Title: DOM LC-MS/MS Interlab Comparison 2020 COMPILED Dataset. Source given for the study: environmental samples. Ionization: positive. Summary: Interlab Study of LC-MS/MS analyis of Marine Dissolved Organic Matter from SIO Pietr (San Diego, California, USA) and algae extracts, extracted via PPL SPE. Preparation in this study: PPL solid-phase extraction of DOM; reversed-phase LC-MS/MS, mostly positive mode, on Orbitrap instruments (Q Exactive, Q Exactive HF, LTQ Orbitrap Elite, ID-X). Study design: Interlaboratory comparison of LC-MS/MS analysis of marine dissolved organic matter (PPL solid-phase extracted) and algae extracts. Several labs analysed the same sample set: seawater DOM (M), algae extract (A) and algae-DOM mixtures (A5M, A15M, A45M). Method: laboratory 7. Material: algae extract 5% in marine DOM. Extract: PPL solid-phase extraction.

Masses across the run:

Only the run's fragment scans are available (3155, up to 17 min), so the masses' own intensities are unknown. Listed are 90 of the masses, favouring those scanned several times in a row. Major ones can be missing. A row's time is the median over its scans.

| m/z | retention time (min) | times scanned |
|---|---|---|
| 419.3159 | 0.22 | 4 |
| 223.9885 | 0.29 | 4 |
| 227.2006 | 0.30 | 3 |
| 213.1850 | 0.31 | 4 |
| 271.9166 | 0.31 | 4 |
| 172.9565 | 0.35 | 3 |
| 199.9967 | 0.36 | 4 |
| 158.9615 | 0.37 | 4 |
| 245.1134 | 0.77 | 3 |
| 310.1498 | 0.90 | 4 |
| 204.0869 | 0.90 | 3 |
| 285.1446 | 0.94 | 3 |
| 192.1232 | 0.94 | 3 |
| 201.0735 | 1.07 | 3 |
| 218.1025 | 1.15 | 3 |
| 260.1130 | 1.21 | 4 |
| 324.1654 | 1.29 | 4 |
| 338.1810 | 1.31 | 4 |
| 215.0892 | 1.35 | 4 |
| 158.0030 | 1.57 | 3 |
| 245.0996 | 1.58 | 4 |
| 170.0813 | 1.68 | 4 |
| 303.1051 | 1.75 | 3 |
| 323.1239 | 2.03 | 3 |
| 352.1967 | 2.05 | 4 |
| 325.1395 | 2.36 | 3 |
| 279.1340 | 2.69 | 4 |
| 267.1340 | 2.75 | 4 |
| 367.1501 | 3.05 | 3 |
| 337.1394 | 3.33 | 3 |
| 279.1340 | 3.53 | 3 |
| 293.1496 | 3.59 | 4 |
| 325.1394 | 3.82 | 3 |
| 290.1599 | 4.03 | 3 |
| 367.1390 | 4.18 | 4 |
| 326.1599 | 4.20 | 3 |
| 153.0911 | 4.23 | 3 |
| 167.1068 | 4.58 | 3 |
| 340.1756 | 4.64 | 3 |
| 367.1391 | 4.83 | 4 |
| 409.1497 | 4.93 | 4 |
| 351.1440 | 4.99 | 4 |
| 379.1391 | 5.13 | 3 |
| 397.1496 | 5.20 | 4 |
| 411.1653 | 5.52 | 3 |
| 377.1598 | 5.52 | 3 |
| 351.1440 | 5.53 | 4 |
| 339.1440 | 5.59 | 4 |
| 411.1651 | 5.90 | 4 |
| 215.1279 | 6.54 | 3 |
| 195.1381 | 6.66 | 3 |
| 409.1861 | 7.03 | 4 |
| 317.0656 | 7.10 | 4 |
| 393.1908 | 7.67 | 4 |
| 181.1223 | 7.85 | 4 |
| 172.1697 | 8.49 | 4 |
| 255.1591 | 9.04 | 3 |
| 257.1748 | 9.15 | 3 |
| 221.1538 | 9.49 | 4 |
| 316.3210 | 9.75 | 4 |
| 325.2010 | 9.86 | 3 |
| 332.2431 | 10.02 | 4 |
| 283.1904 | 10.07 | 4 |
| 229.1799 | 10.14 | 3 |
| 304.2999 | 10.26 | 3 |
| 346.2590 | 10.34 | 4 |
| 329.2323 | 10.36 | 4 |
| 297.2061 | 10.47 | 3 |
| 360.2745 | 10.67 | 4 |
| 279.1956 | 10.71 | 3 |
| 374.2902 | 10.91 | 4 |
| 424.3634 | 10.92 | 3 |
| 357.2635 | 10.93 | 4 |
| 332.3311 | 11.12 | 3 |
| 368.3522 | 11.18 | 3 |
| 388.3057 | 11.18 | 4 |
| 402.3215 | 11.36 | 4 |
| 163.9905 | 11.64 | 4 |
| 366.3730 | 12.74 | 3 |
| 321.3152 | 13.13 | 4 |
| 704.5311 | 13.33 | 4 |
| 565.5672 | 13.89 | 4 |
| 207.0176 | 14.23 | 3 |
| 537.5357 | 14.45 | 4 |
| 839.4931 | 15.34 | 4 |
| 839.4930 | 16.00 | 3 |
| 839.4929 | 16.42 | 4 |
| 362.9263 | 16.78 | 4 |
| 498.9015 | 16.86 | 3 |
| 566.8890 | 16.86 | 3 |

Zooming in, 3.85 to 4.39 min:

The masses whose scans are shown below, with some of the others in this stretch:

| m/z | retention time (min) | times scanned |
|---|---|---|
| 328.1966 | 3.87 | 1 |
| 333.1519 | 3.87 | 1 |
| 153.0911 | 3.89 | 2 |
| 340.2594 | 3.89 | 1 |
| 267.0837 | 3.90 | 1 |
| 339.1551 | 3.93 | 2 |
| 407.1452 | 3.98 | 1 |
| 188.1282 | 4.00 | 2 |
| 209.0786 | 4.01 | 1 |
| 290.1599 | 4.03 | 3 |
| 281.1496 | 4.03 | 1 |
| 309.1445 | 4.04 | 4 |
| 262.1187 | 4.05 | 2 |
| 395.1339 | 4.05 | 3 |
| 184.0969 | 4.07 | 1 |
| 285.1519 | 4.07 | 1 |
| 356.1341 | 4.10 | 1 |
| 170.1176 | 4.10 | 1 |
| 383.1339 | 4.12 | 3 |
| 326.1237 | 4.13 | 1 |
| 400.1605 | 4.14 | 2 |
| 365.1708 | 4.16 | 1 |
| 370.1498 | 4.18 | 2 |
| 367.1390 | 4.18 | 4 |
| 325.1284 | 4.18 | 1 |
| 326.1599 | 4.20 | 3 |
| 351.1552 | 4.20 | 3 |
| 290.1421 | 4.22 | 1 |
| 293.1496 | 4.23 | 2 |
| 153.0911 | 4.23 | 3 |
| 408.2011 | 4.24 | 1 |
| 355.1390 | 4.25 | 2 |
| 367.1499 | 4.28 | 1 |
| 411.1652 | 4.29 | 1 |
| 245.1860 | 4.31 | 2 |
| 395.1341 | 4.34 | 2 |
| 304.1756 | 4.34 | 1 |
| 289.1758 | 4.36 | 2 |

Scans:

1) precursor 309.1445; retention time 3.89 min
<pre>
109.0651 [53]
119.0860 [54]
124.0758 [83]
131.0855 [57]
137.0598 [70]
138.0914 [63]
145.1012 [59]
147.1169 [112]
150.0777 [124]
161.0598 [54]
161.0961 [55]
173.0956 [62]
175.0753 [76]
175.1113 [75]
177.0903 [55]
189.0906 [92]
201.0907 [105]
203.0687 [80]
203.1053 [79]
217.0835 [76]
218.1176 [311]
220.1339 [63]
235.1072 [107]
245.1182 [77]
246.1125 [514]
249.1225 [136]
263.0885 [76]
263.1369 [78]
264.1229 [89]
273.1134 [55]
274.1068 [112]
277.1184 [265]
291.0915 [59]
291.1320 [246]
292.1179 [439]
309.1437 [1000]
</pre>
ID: Composition C15H21N2O5+; not identified further.
Assigned peaks:
109.0651 C7H9O+
119.0860 C9H11+
124.0758 C7H10NO+
131.0855 C10H11+
137.0598 C8H9O2+
138.0914 C8H12NO+
145.1012 C11H13+
147.1169 C11H15+
161.0598 C10H9O2+
161.0961 C11H13O+
175.0753 C11H11O2+
175.1113 C12H15O+
201.0907 C13H13O2+
217.0835 C8H13N2O5+ (loss of C7H8)
218.1176 C13H16NO2+ (loss of C2H5NO3)
220.1339 C13H18NO2+ (loss of C2H3NO3)
246.1125 C14H16NO3+ (loss of CH5NO2)
277.1184 C14H17N2O4+ (loss of CH4O)
309.1437 C15H21N2O5+ precursor

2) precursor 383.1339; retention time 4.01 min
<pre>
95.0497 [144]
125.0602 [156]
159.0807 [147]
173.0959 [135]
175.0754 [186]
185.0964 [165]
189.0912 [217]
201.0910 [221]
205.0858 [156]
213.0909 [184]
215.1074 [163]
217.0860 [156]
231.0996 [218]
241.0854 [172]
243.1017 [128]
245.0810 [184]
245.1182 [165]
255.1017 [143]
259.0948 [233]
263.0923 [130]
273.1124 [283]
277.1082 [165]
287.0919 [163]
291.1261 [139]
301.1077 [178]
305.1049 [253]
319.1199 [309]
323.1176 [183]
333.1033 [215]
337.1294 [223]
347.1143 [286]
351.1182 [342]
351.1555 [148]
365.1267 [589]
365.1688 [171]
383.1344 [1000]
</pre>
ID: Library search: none. Formula: undetermined. Neutral losses: 2 H2O to 347.1143, CH2O2 to 337.1294, CH2O2 + H2O to 319.1199. Low-mass fragments fit 125.0602 C7H9O2+, 95.0497 C6H7O+.

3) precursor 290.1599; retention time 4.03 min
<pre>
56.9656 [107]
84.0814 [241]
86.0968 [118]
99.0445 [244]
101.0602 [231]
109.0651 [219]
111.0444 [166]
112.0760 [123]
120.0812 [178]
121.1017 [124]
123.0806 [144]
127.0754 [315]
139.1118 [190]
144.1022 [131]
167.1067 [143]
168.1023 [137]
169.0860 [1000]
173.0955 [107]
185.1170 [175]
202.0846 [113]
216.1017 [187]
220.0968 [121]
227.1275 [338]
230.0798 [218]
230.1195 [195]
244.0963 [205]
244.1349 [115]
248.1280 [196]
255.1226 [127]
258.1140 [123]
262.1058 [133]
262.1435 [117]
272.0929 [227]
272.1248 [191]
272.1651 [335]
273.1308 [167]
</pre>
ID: Best ion formula, uncertain: C13H24NO6+.
Assigned peaks:
84.0814 C5H10N+
86.0968 C5H12N+
99.0445 C5H7O2+
101.0602 C5H9O2+
109.0651 C7H9O+
111.0444 C6H7O2+
112.0760 C6H10NO+
120.0812 C8H10N+
121.1017 C9H13+
123.0806 C8H11O+
127.0754 C7H11O2+
139.1118 C9H15O+
144.1022 C7H14NO2+
167.1067 C10H15O2+
168.1023 C9H14NO2+
169.0860 C9H13O3+
185.1170 C10H17O3+
220.0968 C12H14NO3+
227.1275 C12H19O4+ (loss of CH5NO2)
230.0798 C10H14O6+•
255.1226 C13H19O5+ (loss of H2O + NH3)

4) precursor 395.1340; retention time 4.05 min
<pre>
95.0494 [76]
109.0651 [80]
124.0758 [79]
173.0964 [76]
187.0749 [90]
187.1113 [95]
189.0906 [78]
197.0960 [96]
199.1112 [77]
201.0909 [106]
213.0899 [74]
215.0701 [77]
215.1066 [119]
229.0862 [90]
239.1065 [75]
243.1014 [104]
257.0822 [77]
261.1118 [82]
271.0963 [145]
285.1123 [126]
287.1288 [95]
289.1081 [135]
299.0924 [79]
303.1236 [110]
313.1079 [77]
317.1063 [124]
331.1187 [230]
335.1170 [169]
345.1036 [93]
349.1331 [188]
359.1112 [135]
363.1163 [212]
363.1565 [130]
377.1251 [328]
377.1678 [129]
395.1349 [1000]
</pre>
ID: Ion C19H23O9+, likely [M+H]+ of C19H22O9; structure open.
Assigned peaks:
95.0494 C6H7O+
109.0651 C7H9O+
173.0964 C12H13O+
189.0906 C12H13O2+
197.0960 C14H13O+
201.0909 C13H13O2+
215.0701 C13H11O3+
215.1066 C14H15O2+
229.0862 C14H13O3+
239.1065 C16H15O2+
243.1014 C15H15O3+
257.0822 C15H13O4+
285.1123 C17H17O4+
287.1288 C17H19O4+
289.1081 C16H17O5+
299.0924 C17H15O5+
303.1236 C17H19O5+ (loss of C2H4O4)
313.1079 C18H17O5+
331.1187 C18H19O6+ (loss of CH2O2 + H2O)
377.1251 C19H21O8+ (loss of H2O)
395.1349 C19H23O9+ precursor

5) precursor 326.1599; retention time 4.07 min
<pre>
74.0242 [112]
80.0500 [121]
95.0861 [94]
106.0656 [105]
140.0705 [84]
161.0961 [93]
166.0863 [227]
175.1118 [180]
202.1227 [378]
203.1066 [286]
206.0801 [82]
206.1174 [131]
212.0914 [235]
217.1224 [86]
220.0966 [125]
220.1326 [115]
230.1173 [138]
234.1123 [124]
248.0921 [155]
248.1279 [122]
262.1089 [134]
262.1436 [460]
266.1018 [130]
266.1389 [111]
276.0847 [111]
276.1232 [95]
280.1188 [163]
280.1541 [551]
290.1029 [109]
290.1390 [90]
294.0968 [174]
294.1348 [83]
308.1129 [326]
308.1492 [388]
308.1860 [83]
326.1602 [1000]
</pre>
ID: Ion C16H24NO6+, likely [M+H]+ of C16H23NO6; structure open. Likely class: Carboxylic acids and derivatives.
Assigned peaks:
74.0242 C2H4NO2+
80.0500 C5H6N+
95.0861 C7H11+
106.0656 C7H8N+
140.0705 C7H10NO2+
161.0961 C11H13O+
166.0863 C9H12NO2+
175.1118 C12H15O+
202.1227 C13H16NO+
203.1066 C13H15O2+
206.1174 C12H16NO2+
217.1224 C14H17O2+
220.0966 C12H14NO3+
230.1173 C14H16NO2+
234.1123 C13H16NO3+ (loss of C3H8O3)
248.0921 C13H14NO4+
262.1089 C14H16NO4+
262.1436 C15H20NO3+ (loss of CH2O2 + H2O)
266.1389 C14H20NO4+ (loss of C2H4O2)
276.1232 C15H18NO4+
280.1188 C14H18NO5+ (loss of C2H6O)
290.1390 C16H20NO4+ (loss of 2 H2O)
294.1348 C15H20NO5+ (loss of CH4O)
326.1602 C16H24NO6+ precursor
Chance of each structure for C16H23NO6 [M+H]+:
COC(=O)CC1C(C(C)=CC=CC(C)C(=O)O)CNC1C(=O)O (in silico) (0.09)
CC(=CC=CC(C)(C)C(=O)O)C1CNC(C(=O)O)C1CC(=O)O (0.06)
COC(=O)C(C)C=CC=C(C)C1CNC(C(=O)O)C1CC(=O)O (in silico) (0.03)
other (0.82)

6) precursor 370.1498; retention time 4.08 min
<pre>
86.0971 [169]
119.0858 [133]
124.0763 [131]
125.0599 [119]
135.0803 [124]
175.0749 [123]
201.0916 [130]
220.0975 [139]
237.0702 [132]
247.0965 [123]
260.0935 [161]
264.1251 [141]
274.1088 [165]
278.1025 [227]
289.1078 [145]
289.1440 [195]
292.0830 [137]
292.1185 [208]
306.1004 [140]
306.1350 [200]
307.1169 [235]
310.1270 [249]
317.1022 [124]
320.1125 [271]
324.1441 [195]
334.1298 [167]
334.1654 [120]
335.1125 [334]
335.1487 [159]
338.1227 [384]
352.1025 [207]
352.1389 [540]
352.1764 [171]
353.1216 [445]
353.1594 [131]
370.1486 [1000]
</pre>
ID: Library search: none. Formula: undetermined. Neutral losses: 2 H2O to 334.1298, CH2O2 to 324.1441, CH2O2 + H2O to 306.1350. Low-mass fragments fit 125.0599 C7H9O2+, 124.0763 C7H10NO+, 119.0858 C9H11+, 86.0971 C5H12N+. Possible markers: 86.0971 (leucine or isoleucine immonium).

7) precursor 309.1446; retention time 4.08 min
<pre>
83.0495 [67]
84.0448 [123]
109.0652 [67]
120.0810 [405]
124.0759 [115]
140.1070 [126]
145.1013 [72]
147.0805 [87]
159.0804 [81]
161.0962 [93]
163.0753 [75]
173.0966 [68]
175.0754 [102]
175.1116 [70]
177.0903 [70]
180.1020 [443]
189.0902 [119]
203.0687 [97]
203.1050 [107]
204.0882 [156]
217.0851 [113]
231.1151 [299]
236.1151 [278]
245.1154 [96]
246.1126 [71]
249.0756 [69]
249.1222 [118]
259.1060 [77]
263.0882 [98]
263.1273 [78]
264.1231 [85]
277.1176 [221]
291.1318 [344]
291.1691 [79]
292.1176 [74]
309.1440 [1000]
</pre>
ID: Ion C15H21N2O5+, likely [M+H]+ of C15H20N2O5; structure open.
Assigned peaks:
83.0495 C5H7O+
84.0448 C4H6NO+
109.0652 C7H9O+
120.0810 C8H10N+
124.0759 C7H10NO+
140.1070 C8H14NO+
145.1013 C11H13+
147.0805 C10H11O+
159.0804 C11H11O+
161.0962 C11H13O+
163.0753 C10H11O2+
173.0966 C12H13O+
175.0754 C11H11O2+
175.1116 C12H15O+
180.1020 C10H14NO2+
204.0882 C8H14NO5+
246.1126 C14H16NO3+ (loss of CH5NO2)
249.0756 C13H13O5+ (loss of C2H8N2)
264.1231 C14H18NO4+ (loss of CH3NO)
309.1440 C15H21N2O5+ precursor
Chance of each structure for C15H20N2O5 [M+H]+:
COC(=O)CC(N)C(=O)NC(Cc1ccccc1)C(=O)OC (0.10)
COC(=O)C(Cc1ccccc1)NC(=O)CCC(N)C(=O)O (in silico) (0.05)
Cc1ccc(CC(NC(=O)CCC(N)C(=O)O)C(=O)O)cc1 (in silico) (0.03)
other (0.82)

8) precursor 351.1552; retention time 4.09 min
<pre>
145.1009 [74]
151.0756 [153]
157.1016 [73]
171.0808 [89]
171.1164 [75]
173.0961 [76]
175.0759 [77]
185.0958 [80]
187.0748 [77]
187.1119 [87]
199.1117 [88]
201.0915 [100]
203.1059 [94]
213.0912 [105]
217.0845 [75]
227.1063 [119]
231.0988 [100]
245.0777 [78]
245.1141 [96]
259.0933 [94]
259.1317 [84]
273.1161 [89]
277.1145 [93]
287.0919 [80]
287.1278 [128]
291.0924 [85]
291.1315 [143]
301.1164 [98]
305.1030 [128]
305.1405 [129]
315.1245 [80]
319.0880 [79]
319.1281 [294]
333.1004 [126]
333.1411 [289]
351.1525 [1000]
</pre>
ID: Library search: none. Formula: undetermined. Low-mass fragments fit 157.1016 C12H13+.

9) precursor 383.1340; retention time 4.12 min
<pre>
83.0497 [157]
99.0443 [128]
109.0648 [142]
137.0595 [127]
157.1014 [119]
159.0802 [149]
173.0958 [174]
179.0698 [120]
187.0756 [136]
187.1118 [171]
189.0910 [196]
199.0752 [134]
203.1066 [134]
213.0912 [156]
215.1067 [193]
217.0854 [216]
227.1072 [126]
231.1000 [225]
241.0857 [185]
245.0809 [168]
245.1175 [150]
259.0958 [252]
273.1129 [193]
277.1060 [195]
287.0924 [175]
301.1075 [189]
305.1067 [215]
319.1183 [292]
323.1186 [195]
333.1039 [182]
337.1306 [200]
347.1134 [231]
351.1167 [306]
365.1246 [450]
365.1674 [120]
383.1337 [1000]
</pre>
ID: Ion C18H23O9+, likely [M+H]+ of C18H22O9; structure open.
Assigned peaks:
83.0497 C5H7O+
99.0443 C5H7O2+
109.0648 C7H9O+
137.0595 C8H9O2+
157.1014 C12H13+
159.0802 C11H11O+
173.0958 C12H13O+
187.0756 C12H11O2+
187.1118 C13H15O+
189.0910 C12H13O2+
199.0752 C13H11O2+
203.1066 C13H15O2+
213.0912 C14H13O2+
215.1067 C14H15O2+
227.1072 C15H15O2+
241.0857 C15H13O3+
245.0809 C14H13O4+
245.1175 C15H17O3+
273.1129 C16H17O4+
287.0924 C16H15O5+
301.1075 C17H17O5+
319.1183 C17H19O6+ (loss of CH2O2 + H2O)
347.1134 C18H19O7+ (loss of 2 H2O)
365.1246 C18H21O8+ (loss of H2O)
383.1337 C18H23O9+ precursor

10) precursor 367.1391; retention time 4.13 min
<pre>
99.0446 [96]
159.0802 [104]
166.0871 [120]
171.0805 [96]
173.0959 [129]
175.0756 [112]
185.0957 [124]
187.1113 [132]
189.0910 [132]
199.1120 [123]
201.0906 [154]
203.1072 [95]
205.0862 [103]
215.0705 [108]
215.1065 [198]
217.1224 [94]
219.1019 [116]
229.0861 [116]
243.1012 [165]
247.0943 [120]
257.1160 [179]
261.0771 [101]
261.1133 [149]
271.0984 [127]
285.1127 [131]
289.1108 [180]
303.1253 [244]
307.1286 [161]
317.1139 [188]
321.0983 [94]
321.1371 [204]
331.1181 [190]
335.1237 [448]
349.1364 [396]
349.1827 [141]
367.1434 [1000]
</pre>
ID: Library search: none. Formula: undetermined. Neutral losses: 2 H2O to 331.1181, C2H6O to 321.0983, C6H10O5 to 205.0862. Low-mass fragments fit 171.0805 C12H11O+, 166.0871 C9H12NO2+, 99.0446 C5H7O2+.

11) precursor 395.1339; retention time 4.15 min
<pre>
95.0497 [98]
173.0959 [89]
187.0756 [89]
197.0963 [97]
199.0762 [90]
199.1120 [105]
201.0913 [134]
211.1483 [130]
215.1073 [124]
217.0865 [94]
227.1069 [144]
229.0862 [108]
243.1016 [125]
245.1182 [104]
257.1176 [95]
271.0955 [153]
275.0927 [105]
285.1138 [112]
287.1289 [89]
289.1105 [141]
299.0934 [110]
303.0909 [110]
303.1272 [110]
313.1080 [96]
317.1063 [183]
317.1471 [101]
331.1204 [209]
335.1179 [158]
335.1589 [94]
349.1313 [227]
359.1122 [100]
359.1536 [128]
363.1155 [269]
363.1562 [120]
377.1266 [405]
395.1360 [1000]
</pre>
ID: Ion C19H23O9+, likely [M+H]+ of C19H22O9; structure open.
Assigned peaks:
95.0497 C6H7O+
173.0959 C12H13O+
187.0756 C12H11O2+
197.0963 C14H13O+
199.0762 C13H11O2+
199.1120 C14H15O+
201.0913 C13H13O2+
211.1483 C16H19+
215.1073 C14H15O2+
217.0865 C13H13O3+
227.1069 C15H15O2+
229.0862 C14H13O3+
243.1016 C15H15O3+
245.1182 C15H17O3+
257.1176 C16H17O3+
275.0927 C15H15O5+
285.1138 C17H17O4+
287.1289 C17H19O4+
313.1080 C18H17O5+
395.1360 C19H23O9+ precursor

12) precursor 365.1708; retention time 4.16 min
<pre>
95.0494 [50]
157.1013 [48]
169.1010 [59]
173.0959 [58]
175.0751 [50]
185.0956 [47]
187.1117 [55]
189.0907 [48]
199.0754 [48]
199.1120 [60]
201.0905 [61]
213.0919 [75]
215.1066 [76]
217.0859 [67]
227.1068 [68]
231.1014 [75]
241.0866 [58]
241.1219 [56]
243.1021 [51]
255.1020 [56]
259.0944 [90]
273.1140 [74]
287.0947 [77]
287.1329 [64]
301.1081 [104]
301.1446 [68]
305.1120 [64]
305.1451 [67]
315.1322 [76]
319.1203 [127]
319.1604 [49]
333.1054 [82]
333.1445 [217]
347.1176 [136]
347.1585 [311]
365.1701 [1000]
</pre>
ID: Composition C18H25N2O6+; not identified further. A better scan would help confirm this.

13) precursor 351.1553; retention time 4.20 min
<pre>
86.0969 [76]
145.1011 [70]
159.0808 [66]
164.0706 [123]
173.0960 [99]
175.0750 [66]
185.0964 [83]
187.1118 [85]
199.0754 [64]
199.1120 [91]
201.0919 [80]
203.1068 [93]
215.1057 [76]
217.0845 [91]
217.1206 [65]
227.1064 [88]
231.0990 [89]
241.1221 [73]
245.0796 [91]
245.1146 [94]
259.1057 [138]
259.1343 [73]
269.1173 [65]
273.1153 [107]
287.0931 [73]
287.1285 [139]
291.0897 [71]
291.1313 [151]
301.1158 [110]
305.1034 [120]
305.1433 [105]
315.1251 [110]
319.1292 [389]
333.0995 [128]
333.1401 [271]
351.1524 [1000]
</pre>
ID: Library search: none. Formula: undetermined. Neutral losses: CH4O to 319.1292. Low-mass fragments fit 86.0969 C5H12N+. Possible markers: 86.0969 (leucine or isoleucine immonium).

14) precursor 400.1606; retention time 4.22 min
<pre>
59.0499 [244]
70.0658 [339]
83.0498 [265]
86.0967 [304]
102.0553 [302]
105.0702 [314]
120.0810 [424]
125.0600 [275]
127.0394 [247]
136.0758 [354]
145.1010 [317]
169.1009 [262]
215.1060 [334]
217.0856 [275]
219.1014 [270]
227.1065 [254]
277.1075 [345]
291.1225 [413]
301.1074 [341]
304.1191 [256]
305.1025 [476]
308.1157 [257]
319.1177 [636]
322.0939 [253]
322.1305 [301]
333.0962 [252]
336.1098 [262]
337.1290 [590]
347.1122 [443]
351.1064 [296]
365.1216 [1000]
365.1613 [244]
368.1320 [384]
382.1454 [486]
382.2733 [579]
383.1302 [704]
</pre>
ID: Elutes with scan 9, and together they fit one molecule, C18H22O9, as [M+H]+ there and [M+NH4]+ here. So this ion is probably C18H26NO9+.
Assigned peaks:
59.0499 C3H7O+
83.0498 C5H7O+
105.0702 C8H9+
125.0600 C7H9O2+
127.0394 C6H7O3+
145.1010 C11H13+
169.1009 C13H13+
219.1014 C13H15O3+
227.1065 C15H15O2+
277.1075 C15H17O5+
301.1074 C17H17O5+
304.1191 C16H18NO5+
305.1025 C16H17O6+
319.1177 C17H19O6+
322.0939 C15H16NO7+
322.1305 C16H20NO6+ (loss of C2H6O3)
336.1098 C16H18NO7+
337.1290 C17H21O7+ (loss of CH5NO2)

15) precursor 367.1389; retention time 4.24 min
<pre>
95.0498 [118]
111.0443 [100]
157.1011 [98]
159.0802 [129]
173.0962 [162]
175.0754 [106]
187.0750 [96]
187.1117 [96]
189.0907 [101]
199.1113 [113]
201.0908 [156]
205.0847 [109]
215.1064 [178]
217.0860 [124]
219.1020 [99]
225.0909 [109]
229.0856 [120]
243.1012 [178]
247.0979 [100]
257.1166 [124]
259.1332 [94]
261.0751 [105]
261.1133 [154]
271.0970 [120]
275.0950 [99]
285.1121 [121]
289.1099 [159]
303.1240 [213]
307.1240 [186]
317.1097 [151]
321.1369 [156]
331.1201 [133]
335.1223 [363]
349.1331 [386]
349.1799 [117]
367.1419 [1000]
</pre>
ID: Ion C18H23O8+, likely [M+H]+ of C18H22O8; structure open.
Assigned peaks:
95.0498 C6H7O+
111.0443 C6H7O2+
157.1011 C12H13+
159.0802 C11H11O+
173.0962 C12H13O+
175.0754 C11H11O2+
187.0750 C12H11O2+
187.1117 C13H15O+
189.0907 C12H13O2+
201.0908 C13H13O2+
215.1064 C14H15O2+
217.0860 C13H13O3+
219.1020 C13H15O3+
225.0909 C15H13O2+
247.0979 C14H15O4+
259.1332 C16H19O3+
261.1133 C15H17O4+
271.0970 C16H15O4+
285.1121 C17H17O4+
303.1240 C17H19O5+ (loss of CH2O2 + H2O)
367.1419 C18H23O8+ precursor

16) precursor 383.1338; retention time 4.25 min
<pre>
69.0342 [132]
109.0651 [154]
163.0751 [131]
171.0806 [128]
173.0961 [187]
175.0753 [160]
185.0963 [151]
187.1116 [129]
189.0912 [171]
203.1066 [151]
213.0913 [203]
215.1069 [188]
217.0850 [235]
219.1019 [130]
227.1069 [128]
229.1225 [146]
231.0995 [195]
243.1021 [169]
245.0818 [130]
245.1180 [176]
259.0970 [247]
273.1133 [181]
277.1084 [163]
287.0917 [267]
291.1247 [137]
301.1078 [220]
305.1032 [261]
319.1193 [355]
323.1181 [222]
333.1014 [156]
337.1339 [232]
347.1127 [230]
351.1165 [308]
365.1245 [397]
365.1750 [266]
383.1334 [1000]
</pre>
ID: Composition C18H23O9+; not identified further.
Assigned peaks:
69.0342 C4H5O+
109.0651 C7H9O+
163.0751 C10H11O2+
171.0806 C12H11O+
173.0961 C12H13O+
175.0753 C11H11O2+
185.0963 C13H13O+
187.1116 C13H15O+
189.0912 C12H13O2+
203.1066 C13H15O2+
213.0913 C14H13O2+
215.1069 C14H15O2+
219.1019 C13H15O3+
227.1069 C15H15O2+
229.1225 C15H17O2+
243.1021 C15H15O3+
245.0818 C14H13O4+
245.1180 C15H17O3+
259.0970 C15H15O4+
273.1133 C16H17O4+
277.1084 C15H17O5+
287.0917 C16H15O5+
301.1078 C17H17O5+
305.1032 C16H17O6+ (loss of C2H6O3)
319.1193 C17H19O6+ (loss of CH2O2 + H2O)
347.1127 C18H19O7+ (loss of 2 H2O)
365.1245 C18H21O8+ (loss of H2O)
383.1334 C18H23O9+ precursor

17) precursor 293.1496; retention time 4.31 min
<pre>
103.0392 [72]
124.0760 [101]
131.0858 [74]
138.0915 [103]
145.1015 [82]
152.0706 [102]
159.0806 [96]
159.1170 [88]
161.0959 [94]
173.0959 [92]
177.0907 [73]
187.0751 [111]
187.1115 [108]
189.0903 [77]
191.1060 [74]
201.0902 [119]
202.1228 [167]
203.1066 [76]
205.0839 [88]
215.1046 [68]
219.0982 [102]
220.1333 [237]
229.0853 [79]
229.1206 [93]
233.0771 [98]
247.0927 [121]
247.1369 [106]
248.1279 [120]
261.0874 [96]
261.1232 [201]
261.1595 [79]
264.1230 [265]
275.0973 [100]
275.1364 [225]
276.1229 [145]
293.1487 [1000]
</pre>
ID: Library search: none. Formula: undetermined. Neutral losses: NH3 to 276.1229, CH4O to 261.1232, CH3NO to 248.1279. Low-mass fragments fit 159.1170 C12H15+, 159.0806 C11H11O+, 145.1015 C11H13+, 138.0915 C8H12NO+, 131.0858 C10H11+, 124.0760 C7H10NO+, 103.0392 C4H7O3+.

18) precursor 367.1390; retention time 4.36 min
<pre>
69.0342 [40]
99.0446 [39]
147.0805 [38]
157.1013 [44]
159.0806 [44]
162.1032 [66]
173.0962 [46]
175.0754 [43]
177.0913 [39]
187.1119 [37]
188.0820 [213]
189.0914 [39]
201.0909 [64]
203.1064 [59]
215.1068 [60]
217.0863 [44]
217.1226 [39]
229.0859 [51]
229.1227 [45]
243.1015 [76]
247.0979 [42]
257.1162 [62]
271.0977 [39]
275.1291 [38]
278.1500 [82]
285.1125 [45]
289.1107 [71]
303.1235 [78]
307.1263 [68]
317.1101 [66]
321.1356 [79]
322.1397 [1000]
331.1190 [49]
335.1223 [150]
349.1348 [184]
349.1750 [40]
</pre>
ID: Ion C18H23O8+, likely [M+H]+ of C18H22O8; structure open.

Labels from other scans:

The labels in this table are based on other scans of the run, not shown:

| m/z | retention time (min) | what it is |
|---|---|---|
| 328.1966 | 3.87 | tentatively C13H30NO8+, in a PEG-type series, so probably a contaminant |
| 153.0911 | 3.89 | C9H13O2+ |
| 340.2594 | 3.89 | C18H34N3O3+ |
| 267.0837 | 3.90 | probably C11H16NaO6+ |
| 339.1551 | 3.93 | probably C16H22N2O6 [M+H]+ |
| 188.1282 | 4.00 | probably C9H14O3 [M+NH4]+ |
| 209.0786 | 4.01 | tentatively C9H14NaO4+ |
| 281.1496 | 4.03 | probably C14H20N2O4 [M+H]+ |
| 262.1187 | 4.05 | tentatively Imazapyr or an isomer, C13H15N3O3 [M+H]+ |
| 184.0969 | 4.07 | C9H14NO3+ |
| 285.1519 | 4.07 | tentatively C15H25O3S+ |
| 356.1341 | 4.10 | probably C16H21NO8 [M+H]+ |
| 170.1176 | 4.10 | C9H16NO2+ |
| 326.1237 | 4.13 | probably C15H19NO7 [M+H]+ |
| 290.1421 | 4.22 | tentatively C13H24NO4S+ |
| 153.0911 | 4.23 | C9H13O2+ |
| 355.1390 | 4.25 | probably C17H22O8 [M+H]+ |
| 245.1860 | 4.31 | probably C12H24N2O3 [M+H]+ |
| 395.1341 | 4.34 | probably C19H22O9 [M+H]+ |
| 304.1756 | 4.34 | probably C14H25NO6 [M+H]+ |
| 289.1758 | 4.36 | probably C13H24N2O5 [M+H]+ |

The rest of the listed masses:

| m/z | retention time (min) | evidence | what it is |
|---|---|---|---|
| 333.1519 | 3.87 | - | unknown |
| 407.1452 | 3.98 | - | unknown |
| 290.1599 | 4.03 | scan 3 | tentatively C13H24NO6+ |
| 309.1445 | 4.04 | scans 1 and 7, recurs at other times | probably C15H20N2O5 [M+H]+ (perhaps background, or a peak's tail) |
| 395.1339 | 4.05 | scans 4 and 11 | probably C19H22O9 [M+H]+ |
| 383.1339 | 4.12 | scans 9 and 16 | probably C18H22O9 [M+H]+ |
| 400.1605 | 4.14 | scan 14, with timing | probably [M+NH4]+ of the molecule that gives 383.1339 (C18H22O9) |
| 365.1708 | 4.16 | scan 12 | probably C18H25N2O6+ |
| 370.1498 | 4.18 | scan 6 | unknown |
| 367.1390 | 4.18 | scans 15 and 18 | probably C18H22O8 [M+H]+ |
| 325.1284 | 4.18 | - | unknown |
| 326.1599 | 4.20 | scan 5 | probably C16H23NO6 [M+H]+ |
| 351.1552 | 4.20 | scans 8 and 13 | unknown |
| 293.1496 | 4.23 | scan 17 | unknown |
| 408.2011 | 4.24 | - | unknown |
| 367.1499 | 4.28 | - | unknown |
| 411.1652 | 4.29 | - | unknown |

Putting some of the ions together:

- At 4.12 min, 2 masses probably come from one molecule, C18H22O9: 383.1339 [M+H]+ and 400.1605 [M+NH4]+.